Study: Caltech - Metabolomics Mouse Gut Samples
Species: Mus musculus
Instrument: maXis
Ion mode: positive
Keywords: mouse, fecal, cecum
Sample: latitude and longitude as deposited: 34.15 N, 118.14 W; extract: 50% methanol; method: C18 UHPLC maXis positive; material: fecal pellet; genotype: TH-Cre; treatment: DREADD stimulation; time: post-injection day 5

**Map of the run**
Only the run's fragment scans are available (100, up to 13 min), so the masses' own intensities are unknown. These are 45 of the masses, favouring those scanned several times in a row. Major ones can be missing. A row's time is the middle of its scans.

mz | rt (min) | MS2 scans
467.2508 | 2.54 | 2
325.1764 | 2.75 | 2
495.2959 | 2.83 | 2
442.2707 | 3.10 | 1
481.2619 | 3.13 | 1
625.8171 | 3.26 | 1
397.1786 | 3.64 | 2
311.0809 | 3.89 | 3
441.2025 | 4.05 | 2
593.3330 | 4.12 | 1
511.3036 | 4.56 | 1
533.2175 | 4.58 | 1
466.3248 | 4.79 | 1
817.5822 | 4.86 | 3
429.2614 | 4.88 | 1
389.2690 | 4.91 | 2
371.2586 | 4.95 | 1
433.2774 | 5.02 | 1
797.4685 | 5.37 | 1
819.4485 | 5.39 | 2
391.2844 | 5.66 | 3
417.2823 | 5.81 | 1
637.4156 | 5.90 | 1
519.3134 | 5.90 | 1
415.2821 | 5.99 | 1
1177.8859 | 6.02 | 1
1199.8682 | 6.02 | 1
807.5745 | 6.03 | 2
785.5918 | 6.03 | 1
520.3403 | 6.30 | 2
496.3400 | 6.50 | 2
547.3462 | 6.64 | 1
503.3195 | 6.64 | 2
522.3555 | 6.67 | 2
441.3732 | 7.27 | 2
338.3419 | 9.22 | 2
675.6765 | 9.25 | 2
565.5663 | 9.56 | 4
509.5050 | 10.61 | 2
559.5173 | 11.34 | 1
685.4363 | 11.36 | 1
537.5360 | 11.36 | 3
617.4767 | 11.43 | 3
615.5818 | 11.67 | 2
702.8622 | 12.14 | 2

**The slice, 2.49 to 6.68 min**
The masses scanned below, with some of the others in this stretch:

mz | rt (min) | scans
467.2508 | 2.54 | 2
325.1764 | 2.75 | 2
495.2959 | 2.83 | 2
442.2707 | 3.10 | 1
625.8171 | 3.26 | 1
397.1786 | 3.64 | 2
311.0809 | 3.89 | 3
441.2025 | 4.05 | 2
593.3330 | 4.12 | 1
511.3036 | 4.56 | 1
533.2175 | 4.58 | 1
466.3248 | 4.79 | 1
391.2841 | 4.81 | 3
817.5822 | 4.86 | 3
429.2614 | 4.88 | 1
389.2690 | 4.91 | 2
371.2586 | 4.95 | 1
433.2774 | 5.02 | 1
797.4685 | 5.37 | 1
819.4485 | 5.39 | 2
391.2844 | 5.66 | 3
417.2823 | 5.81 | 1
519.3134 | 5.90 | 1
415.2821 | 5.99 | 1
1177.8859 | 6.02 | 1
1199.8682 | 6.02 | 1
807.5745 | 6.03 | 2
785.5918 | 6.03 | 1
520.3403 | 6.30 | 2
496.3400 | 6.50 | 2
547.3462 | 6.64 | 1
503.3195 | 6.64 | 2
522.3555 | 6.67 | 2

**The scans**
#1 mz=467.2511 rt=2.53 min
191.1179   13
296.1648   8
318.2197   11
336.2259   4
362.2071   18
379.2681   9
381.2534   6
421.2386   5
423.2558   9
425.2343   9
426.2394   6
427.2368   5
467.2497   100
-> Ion formula C22H35N4O7+; adduct and structure open. A better scan would help confirm this.

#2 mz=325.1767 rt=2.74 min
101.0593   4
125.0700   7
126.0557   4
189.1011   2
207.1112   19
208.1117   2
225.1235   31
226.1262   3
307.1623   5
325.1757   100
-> C16H25N2O5+; most likely C16H24N2O5 as [M+H]+. No structure assigned. A better scan would help confirm this. Confidence 0.72.
Chance of each structure for C16H24N2O5 [M+H]+:
  Z-DAP(BOC)-OL, CC(C)(C)OC(=O)NCC(CO)NC(=O)OCc1ccccc1 0.09
  CC(C)(C)OC(=O)NC(CO)CNC(=O)OCc1ccccc1 0.06
  something else 0.85

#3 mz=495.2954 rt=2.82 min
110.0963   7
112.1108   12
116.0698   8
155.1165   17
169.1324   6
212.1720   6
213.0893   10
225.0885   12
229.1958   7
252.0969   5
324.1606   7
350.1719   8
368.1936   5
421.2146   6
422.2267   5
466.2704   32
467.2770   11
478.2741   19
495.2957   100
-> C28H39N4O4+; most likely C28H38N4O4 as [M+H]+. No structure assigned. Confidence 0.92. Likely class: Macrolactams. A better scan would help confirm this.
Chance of each structure for C28H38N4O4 [M+H]+:
  O=C1CC2NCCCNCCCCN(CCCN1)C(=O)CCc1ccc(O)c(c1)Oc1ccc2cc1 (in silico) 0.16
  something else 0.84

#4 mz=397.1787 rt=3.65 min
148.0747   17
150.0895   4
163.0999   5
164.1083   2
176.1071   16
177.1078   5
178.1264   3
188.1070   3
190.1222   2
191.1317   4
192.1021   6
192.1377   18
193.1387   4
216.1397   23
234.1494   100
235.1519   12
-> Best ion formula, uncertain: C19H29N2O5S+. A better scan would help confirm this.

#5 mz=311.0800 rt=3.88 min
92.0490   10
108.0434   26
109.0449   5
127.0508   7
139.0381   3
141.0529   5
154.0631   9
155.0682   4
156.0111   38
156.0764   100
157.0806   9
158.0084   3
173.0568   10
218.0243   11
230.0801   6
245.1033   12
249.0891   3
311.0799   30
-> Fragment formulas: 156.0764 C6H10N3O2+, 156.0111 C6H6NO2S+. [M+H]+ of C12H14N4O4S, probably Sulfadimethoxine, COc1cc(NS(=O)(=O)c2ccc(N)cc2)nc(OC)n1. Confidence 0.79. Likely class: Benzene and substituted derivatives.
Chance of each structure for C12H14N4O4S [M+H]+:
  Sulfadimethoxine, COc1cc(NS(=O)(=O)c2ccc(N)cc2)nc(OC)n1 0.79
  sulphamoprine, COc1cc(OC)nc(NS(=O)(=O)c2ccc(N)cc2)n1 0.09
  Sulfadoxine, COc1ncnc(NS(=O)(=O)c2ccc(N)cc2)c1OC 0.05
  something else 0.07

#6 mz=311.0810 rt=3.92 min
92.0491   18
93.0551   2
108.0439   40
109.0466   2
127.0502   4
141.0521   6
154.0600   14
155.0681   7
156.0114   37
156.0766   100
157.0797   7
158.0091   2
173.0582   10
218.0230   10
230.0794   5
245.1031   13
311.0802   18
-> Assigned ions: 245.1031 C12H13N4O2+, 156.0766 C6H10N3O2+, 156.0114 C6H6NO2S+, 154.0600 C6H8N3O2+, 108.0439 C6H6NO+, 92.0491 C6H6N+. [M+H]+ of C12H14N4O4S, probably Sulfadimethoxine, COc1cc(NS(=O)(=O)c2ccc(N)cc2)nc(OC)n1. Confidence 0.79.
Chance of each structure for C12H14N4O4S [M+H]+:
  Sulfadimethoxine, COc1cc(NS(=O)(=O)c2ccc(N)cc2)nc(OC)n1 0.79
  sulphamoprine, COc1cc(OC)nc(NS(=O)(=O)c2ccc(N)cc2)n1 0.09
  Sulfadoxine, COc1ncnc(NS(=O)(=O)c2ccc(N)cc2)c1OC 0.05
  something else 0.07

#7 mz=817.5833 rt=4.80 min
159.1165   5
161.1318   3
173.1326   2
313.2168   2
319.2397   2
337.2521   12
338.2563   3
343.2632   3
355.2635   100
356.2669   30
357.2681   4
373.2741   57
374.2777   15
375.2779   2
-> Fragment formulas: 337.2521 C24H33O+, 159.1165 C12H15+. Ion formula C48H81O10+; adduct and structure open.

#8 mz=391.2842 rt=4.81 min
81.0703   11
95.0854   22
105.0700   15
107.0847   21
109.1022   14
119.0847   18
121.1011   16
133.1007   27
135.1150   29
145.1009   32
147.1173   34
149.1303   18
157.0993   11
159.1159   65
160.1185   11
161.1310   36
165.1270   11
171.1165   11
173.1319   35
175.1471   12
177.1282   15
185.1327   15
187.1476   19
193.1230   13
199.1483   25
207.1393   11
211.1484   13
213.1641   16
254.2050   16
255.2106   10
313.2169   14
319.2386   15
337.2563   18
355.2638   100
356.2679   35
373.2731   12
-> Fragment formulas: 173.1319 C13H17+, 159.1159 C12H15+, 147.1173 C11H15+. Ion formula C24H39O4+; adduct and structure open. Confidence 1.00.

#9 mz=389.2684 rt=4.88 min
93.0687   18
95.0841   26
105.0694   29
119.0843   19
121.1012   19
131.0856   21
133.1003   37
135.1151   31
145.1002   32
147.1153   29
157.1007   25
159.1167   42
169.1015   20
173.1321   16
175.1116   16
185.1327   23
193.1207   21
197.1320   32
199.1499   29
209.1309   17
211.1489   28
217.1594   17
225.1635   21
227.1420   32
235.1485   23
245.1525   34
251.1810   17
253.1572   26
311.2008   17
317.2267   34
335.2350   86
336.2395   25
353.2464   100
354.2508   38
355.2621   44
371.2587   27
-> Fragments: 353.2464 C24H33O2+, 335.2350 C24H31O+. Ion formula C24H37O4+; adduct and structure open. Confidence 1.00. Likely class: Steroids and steroid derivatives.
Chance of each structure:
  3,12-Diketocholanic acid, CC(CCC(=O)O)C1CCC2C3CCC4CC(=O)CCC4(C)C3CC(=O)C12C as [M+H]+ 0.27
  CC(CCC(=O)O)C1CCC2C3C(=O)C(O)C4CC(O)CCC4(C)C3CCC12C as [M+H-H2O]+ 0.06
  7-Ketodeoxycholic acid, CC(CCC(=O)O)C1CCC2C3C(=O)CC4CC(O)CCC4(C)C3CC(O)C12C as [M+H-H2O]+ 0.04
  3,7-Diketocholanic acid, CC(CCC(=O)O)C1CCC2C3C(=O)CC4CC(=O)CCC4(C)C3CCC12C as [M+H]+ 0.03
  CC(CCC(=O)O)C1CCC2C3C(=O)CC4CC(O)CCC4(C)C3C(O)CC12C as [M+H-H2O]+ 0.03
  something else 0.57

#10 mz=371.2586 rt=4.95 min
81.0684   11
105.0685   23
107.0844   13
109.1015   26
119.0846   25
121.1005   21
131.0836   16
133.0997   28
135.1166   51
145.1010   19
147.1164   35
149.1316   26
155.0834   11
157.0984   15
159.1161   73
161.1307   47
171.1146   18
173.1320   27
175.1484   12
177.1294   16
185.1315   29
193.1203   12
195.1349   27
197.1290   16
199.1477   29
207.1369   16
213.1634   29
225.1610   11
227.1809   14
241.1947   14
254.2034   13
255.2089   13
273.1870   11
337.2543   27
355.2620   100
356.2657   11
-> Peaks explained: 213.1634 C16H21+, 159.1161 C12H15+, 147.1164 C11H15+, 135.1166 C10H15+. Ion formula C24H35O3+; adduct and structure open.

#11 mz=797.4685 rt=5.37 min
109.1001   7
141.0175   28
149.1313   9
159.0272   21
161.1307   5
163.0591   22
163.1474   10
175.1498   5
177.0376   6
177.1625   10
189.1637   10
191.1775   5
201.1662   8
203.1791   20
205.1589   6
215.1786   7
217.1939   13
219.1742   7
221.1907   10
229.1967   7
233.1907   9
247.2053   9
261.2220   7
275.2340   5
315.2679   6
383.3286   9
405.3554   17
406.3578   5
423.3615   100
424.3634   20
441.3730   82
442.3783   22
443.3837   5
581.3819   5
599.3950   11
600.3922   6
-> Peaks explained: 423.3615 C30H47O+, 203.1791 C15H23+, 163.0591 C6H11O5+, 141.0175 C6H5O4+. Tentatively Soyasaponin III, CC1(C)CC(O)C2(C)CCC3(C)C(=CCC4C5(C)CCC(OC6OC(C(=O)O)C(O)C(O)C6OC6OC(CO)C(O)C(O)C6O)C(C)(CO)C5CCC43C)C2C1 or a related isomer (C42H68O14, [M+H]+). Confidence 0.69.

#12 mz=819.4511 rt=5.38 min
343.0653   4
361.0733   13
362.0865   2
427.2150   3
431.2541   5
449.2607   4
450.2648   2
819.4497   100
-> Comes out with scan 11, and together they fit one molecule, C42H68O14, as [M+H]+ there and [M+Na]+ here. So this ion is probably C42H68NaO14+.
Chance of each structure for C42H68O14 [M+Na]+:
  Soyasaponin III, CC1(C)CC(O)C2(C)CCC3(C)C(=CCC4C5(C)CCC(OC6OC(C(=O)O)C(O)C(O)C6OC6OC(CO)C(O)C(O)C6O)C(C)(CO)C5CCC43C)C2C1 0.42
  CC1(C)CC2C3=CCC4C5(C)CCC(OC6OC(C(=O)O)C(O)C(O)C6OC6OC(CO)C(O)C(O)C6O)C(C)(CO)C5CCC4(C)C3(C)CCC2(C)CC1O 0.12
  something else 0.46

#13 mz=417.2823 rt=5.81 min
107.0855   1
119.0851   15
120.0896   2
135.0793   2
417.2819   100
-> Best ion formula, uncertain: C20H42NaO7+. Another ion of the same compound would help confirm this. Confidence 0.69.

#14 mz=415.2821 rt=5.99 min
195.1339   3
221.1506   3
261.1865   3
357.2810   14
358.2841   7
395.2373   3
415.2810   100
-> Ion formula C24H40NaO4+; adduct and structure open. Possibly formed in the source.

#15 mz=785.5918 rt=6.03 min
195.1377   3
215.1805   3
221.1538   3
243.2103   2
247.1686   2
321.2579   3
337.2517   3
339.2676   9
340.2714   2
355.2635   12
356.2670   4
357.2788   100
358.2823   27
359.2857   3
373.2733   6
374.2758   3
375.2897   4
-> Peaks explained: 373.2733 C24H37O3+, 339.2676 C24H35O+. Ion formula C48H81O8+; adduct and structure open.

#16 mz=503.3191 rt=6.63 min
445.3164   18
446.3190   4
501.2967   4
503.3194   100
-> Best ion formula, uncertain: C24H48NaO9+.

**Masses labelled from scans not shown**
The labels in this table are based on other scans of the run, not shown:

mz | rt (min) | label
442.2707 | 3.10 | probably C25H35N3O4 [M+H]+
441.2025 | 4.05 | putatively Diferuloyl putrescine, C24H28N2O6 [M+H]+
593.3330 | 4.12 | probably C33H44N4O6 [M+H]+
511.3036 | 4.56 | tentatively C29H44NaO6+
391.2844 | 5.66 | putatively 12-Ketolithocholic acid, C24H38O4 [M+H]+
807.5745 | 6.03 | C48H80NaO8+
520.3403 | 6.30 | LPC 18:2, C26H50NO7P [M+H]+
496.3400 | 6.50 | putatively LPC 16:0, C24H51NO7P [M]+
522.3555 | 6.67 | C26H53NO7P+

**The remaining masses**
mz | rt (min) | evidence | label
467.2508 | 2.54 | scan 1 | probably C22H35N4O7+
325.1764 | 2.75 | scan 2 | probably C16H24N2O5 [M+H]+
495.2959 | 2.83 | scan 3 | probably C28H38N4O4 [M+H]+
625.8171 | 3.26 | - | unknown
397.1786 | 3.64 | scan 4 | tentatively C19H29N2O5S+
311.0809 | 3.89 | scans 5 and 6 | likely Sulfadimethoxine, C12H14N4O4S [M+H]+, often an added standard
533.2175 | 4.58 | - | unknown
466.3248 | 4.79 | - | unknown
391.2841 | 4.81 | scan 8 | C24H39O4+
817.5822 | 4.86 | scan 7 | probably C48H81O10+
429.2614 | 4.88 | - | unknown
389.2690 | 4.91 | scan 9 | C24H37O4+
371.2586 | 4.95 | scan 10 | probably C24H35O3+
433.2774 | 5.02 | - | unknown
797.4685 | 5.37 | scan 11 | tentatively Soyasaponin III or an isomer, C42H68O14 [M+H]+
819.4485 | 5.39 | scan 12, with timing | probably [M+Na]+ of the molecule that gives 797.4685 (tentatively Soyasaponin III or an isomer)
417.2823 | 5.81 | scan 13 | tentatively C20H42NaO7+
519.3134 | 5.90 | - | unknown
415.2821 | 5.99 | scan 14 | probably C24H40NaO4+
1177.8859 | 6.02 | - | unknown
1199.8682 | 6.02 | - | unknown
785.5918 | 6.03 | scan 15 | probably C48H81O8+
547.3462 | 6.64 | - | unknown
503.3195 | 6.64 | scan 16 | tentatively C24H48NaO9+

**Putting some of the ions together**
- At 5.37 min, 2 masses probably come from one molecule, tentatively Soyasaponin III or an isomer (C42H68O14): 797.4685 [M+H]+ and 819.4485 [M+Na]+.